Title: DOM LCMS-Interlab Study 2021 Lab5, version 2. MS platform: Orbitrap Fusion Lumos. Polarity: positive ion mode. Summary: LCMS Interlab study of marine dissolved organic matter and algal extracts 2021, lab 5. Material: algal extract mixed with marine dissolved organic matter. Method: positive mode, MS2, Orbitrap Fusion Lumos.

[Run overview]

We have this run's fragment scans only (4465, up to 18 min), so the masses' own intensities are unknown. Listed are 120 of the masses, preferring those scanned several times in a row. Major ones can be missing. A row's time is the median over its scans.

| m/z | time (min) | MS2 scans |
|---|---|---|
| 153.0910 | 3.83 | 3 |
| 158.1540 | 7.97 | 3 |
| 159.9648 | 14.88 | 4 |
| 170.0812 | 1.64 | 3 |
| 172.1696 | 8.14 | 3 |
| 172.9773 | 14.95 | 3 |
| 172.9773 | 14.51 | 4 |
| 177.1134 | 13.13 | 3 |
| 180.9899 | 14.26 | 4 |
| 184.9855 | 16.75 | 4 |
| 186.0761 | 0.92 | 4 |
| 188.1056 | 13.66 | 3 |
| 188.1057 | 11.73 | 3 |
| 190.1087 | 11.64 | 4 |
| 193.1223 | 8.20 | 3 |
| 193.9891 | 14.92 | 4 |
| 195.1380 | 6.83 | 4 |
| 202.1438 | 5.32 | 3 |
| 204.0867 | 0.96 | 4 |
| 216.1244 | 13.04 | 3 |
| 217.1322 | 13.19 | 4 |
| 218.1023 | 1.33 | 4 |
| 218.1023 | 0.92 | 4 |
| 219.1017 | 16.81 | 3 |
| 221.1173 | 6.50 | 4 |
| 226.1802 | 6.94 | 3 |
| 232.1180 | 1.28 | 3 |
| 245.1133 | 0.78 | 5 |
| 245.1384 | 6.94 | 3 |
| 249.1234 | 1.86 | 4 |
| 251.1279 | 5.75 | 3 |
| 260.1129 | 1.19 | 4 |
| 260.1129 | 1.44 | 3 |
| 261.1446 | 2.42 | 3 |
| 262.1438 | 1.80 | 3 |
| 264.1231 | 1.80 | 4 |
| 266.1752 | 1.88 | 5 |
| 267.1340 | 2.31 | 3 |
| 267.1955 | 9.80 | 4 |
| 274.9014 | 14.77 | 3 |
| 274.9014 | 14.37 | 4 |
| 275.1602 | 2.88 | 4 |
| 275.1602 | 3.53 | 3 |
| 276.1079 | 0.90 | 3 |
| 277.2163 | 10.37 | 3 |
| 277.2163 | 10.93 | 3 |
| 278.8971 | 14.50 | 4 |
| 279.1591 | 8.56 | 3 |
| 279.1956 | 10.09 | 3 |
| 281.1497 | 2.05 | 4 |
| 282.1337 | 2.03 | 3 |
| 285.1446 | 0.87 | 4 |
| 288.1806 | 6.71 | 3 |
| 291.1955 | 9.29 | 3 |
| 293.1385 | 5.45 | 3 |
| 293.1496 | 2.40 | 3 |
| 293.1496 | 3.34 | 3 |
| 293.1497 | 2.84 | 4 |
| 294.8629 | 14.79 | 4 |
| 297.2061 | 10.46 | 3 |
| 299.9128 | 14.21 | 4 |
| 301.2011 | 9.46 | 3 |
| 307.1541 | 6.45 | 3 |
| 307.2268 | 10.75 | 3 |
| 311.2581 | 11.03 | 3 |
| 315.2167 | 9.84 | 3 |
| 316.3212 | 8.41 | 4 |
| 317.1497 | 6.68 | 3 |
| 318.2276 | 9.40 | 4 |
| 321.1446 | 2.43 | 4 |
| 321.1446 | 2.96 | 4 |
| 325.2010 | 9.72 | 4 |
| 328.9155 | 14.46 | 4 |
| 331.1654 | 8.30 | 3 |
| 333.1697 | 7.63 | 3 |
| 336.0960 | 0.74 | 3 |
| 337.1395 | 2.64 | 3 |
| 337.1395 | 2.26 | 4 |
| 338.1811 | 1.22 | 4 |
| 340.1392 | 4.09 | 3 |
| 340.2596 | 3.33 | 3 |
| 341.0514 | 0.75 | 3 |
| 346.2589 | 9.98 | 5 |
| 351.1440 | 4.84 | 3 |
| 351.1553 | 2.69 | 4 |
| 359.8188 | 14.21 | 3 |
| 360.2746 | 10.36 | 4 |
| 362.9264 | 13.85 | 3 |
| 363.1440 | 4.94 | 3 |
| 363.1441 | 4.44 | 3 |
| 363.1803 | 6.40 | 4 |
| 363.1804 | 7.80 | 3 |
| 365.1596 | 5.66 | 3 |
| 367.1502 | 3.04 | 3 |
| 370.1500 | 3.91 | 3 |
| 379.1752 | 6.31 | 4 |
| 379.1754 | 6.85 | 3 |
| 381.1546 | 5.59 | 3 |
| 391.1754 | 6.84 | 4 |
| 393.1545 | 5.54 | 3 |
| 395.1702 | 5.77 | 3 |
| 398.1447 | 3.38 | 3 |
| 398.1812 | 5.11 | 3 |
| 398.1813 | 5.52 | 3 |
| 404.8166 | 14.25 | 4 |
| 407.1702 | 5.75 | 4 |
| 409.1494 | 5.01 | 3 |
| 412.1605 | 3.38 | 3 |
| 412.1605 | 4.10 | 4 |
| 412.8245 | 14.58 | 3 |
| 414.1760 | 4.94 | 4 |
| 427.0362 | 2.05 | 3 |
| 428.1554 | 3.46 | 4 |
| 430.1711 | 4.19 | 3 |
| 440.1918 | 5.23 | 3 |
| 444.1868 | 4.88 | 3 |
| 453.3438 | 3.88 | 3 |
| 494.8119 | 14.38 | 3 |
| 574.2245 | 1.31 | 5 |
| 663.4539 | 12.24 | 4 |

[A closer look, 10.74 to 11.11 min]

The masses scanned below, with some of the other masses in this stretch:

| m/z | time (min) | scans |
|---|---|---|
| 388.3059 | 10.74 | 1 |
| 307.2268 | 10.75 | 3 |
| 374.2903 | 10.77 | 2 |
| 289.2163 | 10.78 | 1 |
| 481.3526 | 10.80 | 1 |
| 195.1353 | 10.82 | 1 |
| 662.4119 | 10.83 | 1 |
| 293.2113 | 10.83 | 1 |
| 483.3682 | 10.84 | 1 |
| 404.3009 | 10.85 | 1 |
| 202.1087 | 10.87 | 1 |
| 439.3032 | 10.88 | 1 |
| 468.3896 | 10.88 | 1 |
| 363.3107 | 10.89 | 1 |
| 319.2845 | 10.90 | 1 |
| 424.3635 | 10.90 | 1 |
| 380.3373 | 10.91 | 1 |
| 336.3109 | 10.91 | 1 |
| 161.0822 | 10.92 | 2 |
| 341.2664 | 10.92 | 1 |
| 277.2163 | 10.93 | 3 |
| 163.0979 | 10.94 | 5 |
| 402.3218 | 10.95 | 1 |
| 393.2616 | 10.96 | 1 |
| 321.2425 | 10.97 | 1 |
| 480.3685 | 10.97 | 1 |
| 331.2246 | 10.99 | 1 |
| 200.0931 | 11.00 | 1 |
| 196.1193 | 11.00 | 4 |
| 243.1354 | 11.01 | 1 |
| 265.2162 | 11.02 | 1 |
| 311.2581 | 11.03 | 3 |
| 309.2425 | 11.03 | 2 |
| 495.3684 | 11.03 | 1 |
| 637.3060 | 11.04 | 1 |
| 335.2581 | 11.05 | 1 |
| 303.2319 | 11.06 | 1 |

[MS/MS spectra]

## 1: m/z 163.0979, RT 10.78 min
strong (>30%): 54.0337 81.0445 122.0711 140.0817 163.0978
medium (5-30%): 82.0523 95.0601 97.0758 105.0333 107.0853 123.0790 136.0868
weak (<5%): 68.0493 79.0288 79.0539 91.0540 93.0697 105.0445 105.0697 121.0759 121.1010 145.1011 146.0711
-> The ion is C8H11N4+.
Peak formulas, by exact mass: m/z 163.0978 C8H11N4+ precursor | m/z 136.0868 C7H10N3+ (loss of HCN) | m/z 122.0711 C6H8N3+ (loss of C2H3N) | m/z 97.0758 C5H9N2+ (loss of C3H2N2) | m/z 95.0601 C5H7N2+ (loss of C3H4N2) | m/z 81.0445 C4H5N2+ (loss of C4H6N2) | m/z 54.0337 C3H4N+

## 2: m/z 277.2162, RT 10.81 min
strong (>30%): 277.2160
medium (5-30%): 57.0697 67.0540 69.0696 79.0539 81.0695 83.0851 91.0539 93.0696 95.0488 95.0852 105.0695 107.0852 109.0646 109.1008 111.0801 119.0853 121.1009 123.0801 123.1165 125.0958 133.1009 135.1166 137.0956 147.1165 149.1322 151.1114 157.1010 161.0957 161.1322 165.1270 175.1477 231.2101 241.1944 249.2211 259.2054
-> The ion is C18H29O2+.
Peak formulas, by exact mass: m/z 277.2160 C18H29O2+ precursor | m/z 259.2054 C18H27O+ (loss of H2O) | m/z 249.2211 C17H29O+ (loss of CO) | m/z 241.1944 C18H25+ (loss of 2 H2O) | m/z 231.2101 C17H27+ (loss of CH2O2) | m/z 175.1477 C13H19+ | m/z 165.1270 C11H17O+ | m/z 161.1322 C12H17+ | m/z 161.0957 C11H13O+ | m/z 151.1114 C10H15O+ | m/z 149.1322 C11H17+ | m/z 147.1165 C11H15+ | m/z 137.0956 C9H13O+ | m/z 135.1166 C10H15+ | m/z 133.1009 C10H13+ | m/z 125.0958 C8H13O+ | m/z 123.1165 C9H15+ | m/z 123.0801 C8H11O+ | m/z 121.1009 C9H13+ | m/z 119.0853 C9H11+ | m/z 111.0801 C7H11O+ | m/z 109.1008 C8H13+ | m/z 109.0646 C7H9O+ | m/z 107.0852 C8H11+ | m/z 105.0695 C8H9+ | m/z 95.0852 C7H11+ | m/z 95.0488 C6H7O+ | m/z 93.0696 C7H9+ | m/z 91.0539 C7H7+ | m/z 83.0851 C6H11+ | m/z 81.0695 C6H9+ | m/z 79.0539 C6H7+ | m/z 69.0696 C5H9+ | m/z 67.0540 C5H7+ | m/z 57.0697 C4H9+

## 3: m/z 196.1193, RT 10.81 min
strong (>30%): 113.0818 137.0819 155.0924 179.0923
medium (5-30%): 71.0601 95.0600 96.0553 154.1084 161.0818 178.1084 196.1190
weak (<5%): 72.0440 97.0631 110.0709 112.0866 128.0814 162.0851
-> The ion is C8H14N5O+.
Peak formulas, by exact mass: m/z 196.1190 C8H14N5O+ precursor | m/z 179.0923 C8H11N4O+ (loss of NH3) | m/z 178.1084 C8H12N5+ (loss of H2O) | m/z 161.0818 C8H9N4+ (loss of H2O + NH3) | m/z 155.0924 C6H11N4O+ (loss of C2H3N) | m/z 154.1084 C6H12N5+ (loss of C2H2O) | m/z 137.0819 C6H9N4+ (loss of C2H5NO) | m/z 113.0818 C4H9N4+ (loss of C4H5NO) | m/z 96.0553 C4H6N3+ | m/z 95.0600 C5H7N2+ | m/z 72.0440 C3H6NO+ | m/z 71.0601 C3H7N2+

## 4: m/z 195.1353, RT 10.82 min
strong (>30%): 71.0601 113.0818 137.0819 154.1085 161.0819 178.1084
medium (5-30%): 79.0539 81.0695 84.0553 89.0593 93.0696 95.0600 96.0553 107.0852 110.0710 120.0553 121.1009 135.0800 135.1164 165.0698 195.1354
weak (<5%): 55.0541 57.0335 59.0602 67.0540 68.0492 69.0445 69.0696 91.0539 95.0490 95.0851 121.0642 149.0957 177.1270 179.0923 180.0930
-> The ion is C8H15N6+.
Peak formulas, by exact mass: m/z 195.1354 C8H15N6+ precursor | m/z 178.1084 C8H12N5+ (loss of NH3) | m/z 154.1085 C6H12N5+ (loss of C2H3N) | m/z 137.0819 C6H9N4+ (loss of C2H6N2) | m/z 120.0553 C6H6N3+ (loss of C2H9N3) | m/z 113.0818 C4H9N4+ (loss of C4H6N2) | m/z 110.0710 C5H8N3+ (loss of C3H7N3) | m/z 96.0553 C4H6N3+ (loss of C4H9N3) | m/z 95.0600 C5H7N2+ | m/z 84.0553 C3H6N3+ | m/z 71.0601 C3H7N2+ | m/z 69.0445 C3H5N2+ | m/z 68.0492 C4H6N+ | m/z 55.0541 C4H7+

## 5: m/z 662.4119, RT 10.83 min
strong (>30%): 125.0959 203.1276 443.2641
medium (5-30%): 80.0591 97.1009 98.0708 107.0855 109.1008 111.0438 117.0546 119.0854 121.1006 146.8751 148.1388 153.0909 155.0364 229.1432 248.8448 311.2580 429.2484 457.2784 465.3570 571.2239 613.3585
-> C33H60NO12+; most likely C33H56O12 as [M+NH4]+. No structure assigned.
Peak formulas, by exact mass: m/z 613.3585 C32H53O11+ | m/z 465.3570 C28H49O5+ | m/z 457.2784 C24H41O8+ | m/z 443.2641 C23H39O8+ | m/z 429.2484 C22H37O8+ | m/z 311.2580 C19H35O3+ | m/z 229.1432 C12H21O4+ | m/z 203.1276 C10H19O4+ | m/z 153.0909 C9H13O2+ | m/z 125.0959 C8H13O+ | m/z 121.1006 C9H13+ | m/z 119.0854 C9H11+ | m/z 117.0546 C5H9O3+ | m/z 111.0438 C6H7O2+ | m/z 109.1008 C8H13+ | m/z 107.0855 C8H11+ | m/z 97.1009 C7H13+
Possible structures for C33H56O12 [M+NH4]+ (probability): COC(=O)CCCCCCCC(=O)OCC(COC(=O)CCCCCCCC(=O)OC)OC(=O)CCCCCCCC(=O)OC (in silico), p=0.17 | other, p=0.83

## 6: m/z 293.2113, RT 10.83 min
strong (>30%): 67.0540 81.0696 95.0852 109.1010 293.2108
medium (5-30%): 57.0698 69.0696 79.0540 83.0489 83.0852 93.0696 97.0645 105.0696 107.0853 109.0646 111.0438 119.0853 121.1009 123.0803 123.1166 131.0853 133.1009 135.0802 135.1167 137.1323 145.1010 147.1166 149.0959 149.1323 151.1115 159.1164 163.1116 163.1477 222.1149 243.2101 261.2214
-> The ion is C18H29O3+. Likely class: Fatty Acyls. Possibly formed in the source.
Peak formulas, by exact mass: m/z 293.2108 C18H29O3+ precursor | m/z 163.1477 C12H19+ | m/z 163.1116 C11H15O+ | m/z 159.1164 C12H15+ | m/z 151.1115 C10H15O+ | m/z 149.1323 C11H17+ | m/z 149.0959 C10H13O+ | m/z 147.1166 C11H15+ | m/z 145.1010 C11H13+ | m/z 137.1323 C10H17+ | m/z 135.1167 C10H15+ | m/z 135.0802 C9H11O+ | m/z 133.1009 C10H13+ | m/z 131.0853 C10H11+ | m/z 123.1166 C9H15+ | m/z 123.0803 C8H11O+ | m/z 121.1009 C9H13+ | m/z 119.0853 C9H11+ | m/z 111.0438 C6H7O2+ | m/z 109.1010 C8H13+ | m/z 109.0646 C7H9O+ | m/z 107.0853 C8H11+ | m/z 105.0696 C8H9+ | m/z 97.0645 C6H9O+ | m/z 95.0852 C7H11+ | m/z 93.0696 C7H9+ | m/z 83.0852 C6H11+ | m/z 83.0489 C5H7O+ | m/z 81.0696 C6H9+ | m/z 79.0540 C6H7+ | m/z 69.0696 C5H9+ | m/z 67.0540 C5H7+ | m/z 57.0698 C4H9+

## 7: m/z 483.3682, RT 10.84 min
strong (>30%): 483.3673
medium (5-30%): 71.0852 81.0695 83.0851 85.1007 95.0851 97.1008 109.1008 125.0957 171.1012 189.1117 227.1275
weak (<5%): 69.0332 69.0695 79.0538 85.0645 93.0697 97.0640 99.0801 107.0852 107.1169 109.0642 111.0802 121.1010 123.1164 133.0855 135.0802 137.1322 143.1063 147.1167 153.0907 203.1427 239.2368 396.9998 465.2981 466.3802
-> Precursor ion composition C28H51O6+; no structure assigned.
Peak formulas, by exact mass: m/z 483.3673 C28H51O6+ precursor | m/z 239.2368 C16H31O+ | m/z 227.1275 C12H19O4+ | m/z 189.1117 C9H17O4+ | m/z 171.1012 C9H15O3+ | m/z 153.0907 C9H13O2+ | m/z 143.1063 C8H15O2+ | m/z 137.1322 C10H17+ | m/z 135.0802 C9H11O+ | m/z 125.0957 C8H13O+ | m/z 123.1164 C9H15+ | m/z 121.1010 C9H13+ | m/z 111.0802 C7H11O+ | m/z 109.1008 C8H13+ | m/z 107.0852 C8H11+ | m/z 97.1008 C7H13+ | m/z 95.0851 C7H11+ | m/z 85.1007 C6H13+ | m/z 83.0851 C6H11+ | m/z 81.0695 C6H9+ | m/z 79.0538 C6H7+ | m/z 71.0852 C5H11+ | m/z 69.0695 C5H9+ | m/z 69.0332 C4H5O+

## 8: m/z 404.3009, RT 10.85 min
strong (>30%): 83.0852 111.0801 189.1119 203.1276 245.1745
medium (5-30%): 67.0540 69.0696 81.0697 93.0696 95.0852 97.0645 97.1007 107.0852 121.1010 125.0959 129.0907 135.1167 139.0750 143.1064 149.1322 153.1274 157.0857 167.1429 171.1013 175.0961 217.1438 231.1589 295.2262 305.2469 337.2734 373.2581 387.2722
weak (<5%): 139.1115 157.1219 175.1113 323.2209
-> C21H42NO6+; most likely C21H38O6 as [M+NH4]+. No structure assigned.
Peak formulas, by exact mass: m/z 373.2581 C20H37O6+ (loss of CH5N) | m/z 323.2209 C19H31O4+ | m/z 305.2469 C20H33O2+ | m/z 295.2262 C18H31O3+ | m/z 245.1745 C13H25O4+ | m/z 231.1589 C12H23O4+ | m/z 217.1438 C11H21O4+ | m/z 203.1276 C10H19O4+ | m/z 189.1119 C9H17O4+ | m/z 175.1113 C12H15O+ | m/z 175.0961 C8H15O4+ | m/z 171.1013 C9H15O3+ | m/z 167.1429 C11H19O+ | m/z 157.1219 C9H17O2+ | m/z 157.0857 C8H13O3+ | m/z 153.1274 C10H17O+ | m/z 149.1322 C11H17+ | m/z 143.1064 C8H15O2+ | m/z 139.1115 C9H15O+ | m/z 139.0750 C8H11O2+ | m/z 135.1167 C10H15+ | m/z 129.0907 C7H13O2+ | m/z 125.0959 C8H13O+ | m/z 121.1010 C9H13+ | m/z 111.0801 C7H11O+ | m/z 107.0852 C8H11+ | m/z 97.1007 C7H13+ | m/z 97.0645 C6H9O+ | m/z 95.0852 C7H11+ | m/z 93.0696 C7H9+ | m/z 83.0852 C6H11+ | m/z 81.0697 C6H9+ | m/z 69.0696 C5H9+ | m/z 67.0540 C5H7+

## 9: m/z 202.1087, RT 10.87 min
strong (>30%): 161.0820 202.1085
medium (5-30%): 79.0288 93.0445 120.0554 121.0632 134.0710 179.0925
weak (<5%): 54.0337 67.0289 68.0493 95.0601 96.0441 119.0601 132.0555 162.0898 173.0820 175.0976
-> The ion is C10H12N5+.
Peak formulas, by exact mass: m/z 202.1085 C10H12N5+ precursor | m/z 161.0820 C8H9N4+ (loss of C2H3N) | m/z 134.0710 C7H8N3+ (loss of C3H4N2) | m/z 120.0554 C6H6N3+ (loss of C4H6N2) | m/z 93.0445 C5H5N2+ | m/z 79.0288 C4H3N2+ | m/z 68.0493 C4H6N+

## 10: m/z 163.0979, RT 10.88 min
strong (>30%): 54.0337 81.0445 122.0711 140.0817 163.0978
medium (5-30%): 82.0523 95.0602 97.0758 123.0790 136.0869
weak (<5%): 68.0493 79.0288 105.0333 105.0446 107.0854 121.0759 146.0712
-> The ion is C8H11N4+.
Peak formulas, by exact mass: m/z 163.0978 C8H11N4+ precursor | m/z 136.0869 C7H10N3+ (loss of HCN) | m/z 123.0790 C6H9N3+• | m/z 122.0711 C6H8N3+ (loss of C2H3N) | m/z 97.0758 C5H9N2+ (loss of C3H2N2) | m/z 95.0602 C5H7N2+ (loss of C3H4N2) | m/z 81.0445 C4H5N2+ (loss of C4H6N2) | m/z 54.0337 C3H4N+

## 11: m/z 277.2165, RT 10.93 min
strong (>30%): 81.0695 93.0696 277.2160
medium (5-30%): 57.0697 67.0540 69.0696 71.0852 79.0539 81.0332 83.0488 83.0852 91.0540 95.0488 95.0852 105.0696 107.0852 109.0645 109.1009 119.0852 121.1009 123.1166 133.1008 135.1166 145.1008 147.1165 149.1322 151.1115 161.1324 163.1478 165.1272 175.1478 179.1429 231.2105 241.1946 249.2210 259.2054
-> The ion is C18H29O2+. Possibly formed in the source.
Peak formulas, by exact mass: m/z 277.2160 C18H29O2+ precursor | m/z 259.2054 C18H27O+ (loss of H2O) | m/z 249.2210 C17H29O+ (loss of CO) | m/z 241.1946 C18H25+ (loss of 2 H2O) | m/z 231.2105 C17H27+ (loss of CH2O2) | m/z 179.1429 C12H19O+ (loss of C6H10O) | m/z 175.1478 C13H19+ | m/z 165.1272 C11H17O+ | m/z 163.1478 C12H19+ | m/z 161.1324 C12H17+ | m/z 151.1115 C10H15O+ | m/z 149.1322 C11H17+ | m/z 147.1165 C11H15+ | m/z 145.1008 C11H13+ | m/z 135.1166 C10H15+ | m/z 133.1008 C10H13+ | m/z 123.1166 C9H15+ | m/z 121.1009 C9H13+ | m/z 119.0852 C9H11+ | m/z 109.1009 C8H13+ | m/z 109.0645 C7H9O+ | m/z 107.0852 C8H11+ | m/z 105.0696 C8H9+ | m/z 95.0852 C7H11+ | m/z 95.0488 C6H7O+ | m/z 93.0696 C7H9+ | m/z 91.0540 C7H7+ | m/z 83.0852 C6H11+ | m/z 83.0488 C5H7O+ | m/z 81.0695 C6H9+ | m/z 81.0332 C5H5O+ | m/z 79.0539 C6H7+ | m/z 71.0852 C5H11+ | m/z 69.0696 C5H9+ | m/z 67.0540 C5H7+ | m/z 57.0697 C4H9+

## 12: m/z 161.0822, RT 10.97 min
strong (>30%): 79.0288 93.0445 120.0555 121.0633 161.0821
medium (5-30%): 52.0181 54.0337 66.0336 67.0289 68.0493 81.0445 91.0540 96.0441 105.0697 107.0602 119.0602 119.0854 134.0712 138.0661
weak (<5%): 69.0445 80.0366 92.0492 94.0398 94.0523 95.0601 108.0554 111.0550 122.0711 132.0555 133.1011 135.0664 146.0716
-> The ion is C8H9N4+.
Peak formulas, by exact mass: m/z 161.0821 C8H9N4+ precursor | m/z 134.0712 C7H8N3+ (loss of HCN) | m/z 121.0633 C6H7N3+• | m/z 120.0555 C6H6N3+ (loss of C2H3N) | m/z 119.0602 C7H7N2+ (loss of CH2N2) | m/z 107.0602 C6H7N2+ (loss of C2H2N2) | m/z 95.0601 C5H7N2+ (loss of C3H2N2) | m/z 93.0445 C5H5N2+ (loss of C3H4N2) | m/z 81.0445 C4H5N2+ (loss of C4H4N2) | m/z 79.0288 C4H3N2+ (loss of C4H6N2) | m/z 68.0493 C4H6N+ (loss of C4H3N3) | m/z 67.0289 C3H3N2+ (loss of C5H6N2) | m/z 66.0336 C4H4N+ (loss of C4H5N3) | m/z 54.0337 C3H4N+ | m/z 52.0181 C3H2N+

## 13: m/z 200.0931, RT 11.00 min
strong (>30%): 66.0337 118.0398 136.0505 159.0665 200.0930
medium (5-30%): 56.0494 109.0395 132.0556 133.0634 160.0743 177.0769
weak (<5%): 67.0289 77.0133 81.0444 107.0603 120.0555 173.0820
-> The ion is C10H10N5+.
Peak formulas, by exact mass: m/z 200.0930 C10H10N5+ precursor | m/z 173.0820 C9H9N4+ (loss of HCN) | m/z 160.0743 C8H8N4+• | m/z 159.0665 C8H7N4+ (loss of C2H3N) | m/z 133.0634 C7H7N3+• | m/z 132.0556 C7H6N3+ (loss of C3H4N2) | m/z 118.0398 C6H4N3+ (loss of C4H6N2) | m/z 66.0337 C4H4N+ | m/z 56.0494 C3H6N+

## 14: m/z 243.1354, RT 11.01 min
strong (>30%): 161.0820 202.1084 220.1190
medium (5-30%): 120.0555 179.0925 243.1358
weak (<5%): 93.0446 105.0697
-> The ion is C12H15N6+. This ion alone may not settle the call.
Peak formulas, by exact mass: m/z 243.1358 C12H15N6+ precursor | m/z 202.1084 C10H12N5+ (loss of C2H3N) | m/z 161.0820 C8H9N4+ (loss of C4H6N2) | m/z 120.0555 C6H6N3+

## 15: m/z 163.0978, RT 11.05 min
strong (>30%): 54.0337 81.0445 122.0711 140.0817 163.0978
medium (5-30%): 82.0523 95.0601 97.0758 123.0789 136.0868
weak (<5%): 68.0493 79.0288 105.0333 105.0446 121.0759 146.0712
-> The ion is C8H11N4+.
Peak formulas, by exact mass: m/z 163.0978 C8H11N4+ precursor | m/z 136.0868 C7H10N3+ (loss of HCN) | m/z 123.0789 C6H9N3+• | m/z 122.0711 C6H8N3+ (loss of C2H3N) | m/z 97.0758 C5H9N2+ (loss of C3H2N2) | m/z 95.0601 C5H7N2+ (loss of C3H4N2) | m/z 81.0445 C4H5N2+ (loss of C4H6N2) | m/z 54.0337 C3H4N+

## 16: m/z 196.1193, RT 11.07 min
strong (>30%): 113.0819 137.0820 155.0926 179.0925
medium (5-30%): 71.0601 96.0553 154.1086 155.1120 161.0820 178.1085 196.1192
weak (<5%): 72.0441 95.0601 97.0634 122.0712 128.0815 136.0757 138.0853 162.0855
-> The ion is C8H14N5O+.
Peak formulas, by exact mass: m/z 196.1192 C8H14N5O+ precursor | m/z 179.0925 C8H11N4O+ (loss of NH3) | m/z 178.1085 C8H12N5+ (loss of H2O) | m/z 161.0820 C8H9N4+ (loss of H2O + NH3) | m/z 155.0926 C6H11N4O+ (loss of C2H3N) | m/z 154.1086 C6H12N5+ (loss of C2H2O) | m/z 137.0820 C6H9N4+ (loss of C2H5NO) | m/z 113.0819 C4H9N4+ (loss of C4H5NO) | m/z 96.0553 C4H6N3+ | m/z 95.0601 C5H7N2+ | m/z 72.0441 C3H6NO+ | m/z 71.0601 C3H7N2+

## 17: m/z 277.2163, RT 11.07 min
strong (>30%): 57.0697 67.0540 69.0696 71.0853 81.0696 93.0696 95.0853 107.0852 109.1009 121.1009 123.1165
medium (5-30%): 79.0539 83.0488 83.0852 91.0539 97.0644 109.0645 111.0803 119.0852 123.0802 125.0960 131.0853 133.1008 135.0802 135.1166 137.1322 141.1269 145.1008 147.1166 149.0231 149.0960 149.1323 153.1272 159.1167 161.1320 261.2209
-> The ion is C18H29O2+. Likely class: Fatty Acyls.
Peak formulas, by exact mass: m/z 161.1320 C12H17+ | m/z 159.1167 C12H15+ | m/z 153.1272 C10H17O+ | m/z 149.1323 C11H17+ | m/z 149.0960 C10H13O+ | m/z 147.1166 C11H15+ | m/z 145.1008 C11H13+ | m/z 141.1269 C9H17O+ | m/z 137.1322 C10H17+ | m/z 135.1166 C10H15+ | m/z 135.0802 C9H11O+ | m/z 133.1008 C10H13+ | m/z 131.0853 C10H11+ | m/z 125.0960 C8H13O+ | m/z 123.1165 C9H15+ | m/z 123.0802 C8H11O+ | m/z 121.1009 C9H13+ | m/z 119.0852 C9H11+ | m/z 111.0803 C7H11O+ | m/z 109.1009 C8H13+ | m/z 109.0645 C7H9O+ | m/z 107.0852 C8H11+ | m/z 97.0644 C6H9O+ | m/z 95.0853 C7H11+ | m/z 93.0696 C7H9+ | m/z 91.0539 C7H7+ | m/z 83.0852 C6H11+ | m/z 83.0488 C5H7O+ | m/z 81.0696 C6H9+ | m/z 79.0539 C6H7+ | m/z 71.0853 C5H11+ | m/z 69.0696 C5H9+ | m/z 67.0540 C5H7+ | m/z 57.0697 C4H9+

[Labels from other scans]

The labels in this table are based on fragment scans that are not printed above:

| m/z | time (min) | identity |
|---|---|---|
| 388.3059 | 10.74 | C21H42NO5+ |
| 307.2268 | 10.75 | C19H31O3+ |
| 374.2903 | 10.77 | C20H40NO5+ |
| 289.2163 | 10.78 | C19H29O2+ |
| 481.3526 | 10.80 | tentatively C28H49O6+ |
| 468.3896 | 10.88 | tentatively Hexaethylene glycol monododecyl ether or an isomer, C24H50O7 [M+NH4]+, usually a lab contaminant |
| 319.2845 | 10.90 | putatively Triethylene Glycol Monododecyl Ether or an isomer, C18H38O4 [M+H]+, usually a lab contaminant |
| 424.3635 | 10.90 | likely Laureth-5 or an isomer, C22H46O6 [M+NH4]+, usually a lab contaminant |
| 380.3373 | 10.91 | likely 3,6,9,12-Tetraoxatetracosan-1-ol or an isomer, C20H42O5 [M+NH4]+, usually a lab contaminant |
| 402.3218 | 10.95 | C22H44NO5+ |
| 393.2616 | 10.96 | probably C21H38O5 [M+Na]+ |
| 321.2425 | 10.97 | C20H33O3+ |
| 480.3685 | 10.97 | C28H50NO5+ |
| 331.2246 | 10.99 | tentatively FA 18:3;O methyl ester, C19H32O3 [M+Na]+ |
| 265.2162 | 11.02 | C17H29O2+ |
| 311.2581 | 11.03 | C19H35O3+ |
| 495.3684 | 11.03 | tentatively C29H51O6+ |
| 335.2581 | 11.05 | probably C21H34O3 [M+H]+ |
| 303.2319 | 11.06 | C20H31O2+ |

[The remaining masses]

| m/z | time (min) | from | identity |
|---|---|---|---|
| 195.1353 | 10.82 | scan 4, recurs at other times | C8H15N6+ (perhaps background, or a peak's tail) |
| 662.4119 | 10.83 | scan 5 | probably C33H56O12 [M+NH4]+ |
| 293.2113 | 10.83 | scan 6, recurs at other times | C18H29O3+ (perhaps background, or a peak's tail) |
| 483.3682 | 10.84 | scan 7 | C28H51O6+ |
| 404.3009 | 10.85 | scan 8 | probably C21H38O6 [M+NH4]+ |
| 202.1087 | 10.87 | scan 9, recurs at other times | C10H12N5+ (perhaps background, or a peak's tail) |
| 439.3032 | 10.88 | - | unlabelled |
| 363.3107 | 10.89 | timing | probably [M+H]+ of the molecule that gives 380.3373 (likely 3,6,9,12-Tetraoxatetracosan-1-ol or an isomer), usually a lab contaminant |
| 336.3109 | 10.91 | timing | probably [M+NH4]+ of the molecule that gives 319.2845 (putatively Triethylene Glycol Monododecyl Ether or an isomer), usually a lab contaminant |
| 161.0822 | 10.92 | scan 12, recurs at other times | C8H9N4+ (perhaps background, or a peak's tail) |
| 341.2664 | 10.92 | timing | probably [M+Na]+ of the molecule that gives 319.2845 (putatively Triethylene Glycol Monododecyl Ether or an isomer), usually a lab contaminant |
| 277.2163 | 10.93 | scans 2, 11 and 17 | C18H29O2+ |
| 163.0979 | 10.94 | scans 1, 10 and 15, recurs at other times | C8H11N4+ (perhaps background, or a peak's tail) |
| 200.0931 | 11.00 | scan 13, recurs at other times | C10H10N5+ (perhaps background, or a peak's tail) |
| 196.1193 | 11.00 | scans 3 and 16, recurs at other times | C8H14N5O+ (perhaps background, or a peak's tail) |
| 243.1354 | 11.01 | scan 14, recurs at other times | probably C12H15N6+ (perhaps background, or a peak's tail) |
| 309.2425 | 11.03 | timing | probably [M+H]+ of the molecule that gives 331.2246 (tentatively FA 18:3;O methyl ester) |
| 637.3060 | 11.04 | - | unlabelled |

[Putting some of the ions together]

- At 10.90 min, 3 masses probably come from one molecule, putatively Triethylene Glycol Monododecyl Ether or an isomer (C18H38O4), usually a lab contaminant: 319.2845 [M+H]+, 341.2664 [M+Na]+ and 336.3109 [M+NH4]+.
- At 10.91 min, 2 masses probably come from one molecule, likely 3,6,9,12-Tetraoxatetracosan-1-ol or an isomer (C20H42O5), usually a lab contaminant: 380.3373 [M+NH4]+ and 363.3107 [M+H]+.
- At 10.99 min, 2 masses probably come from one molecule, tentatively FA 18:3;O methyl ester (C19H32O3): 331.2246 [M+Na]+ and 309.2425 [M+H]+.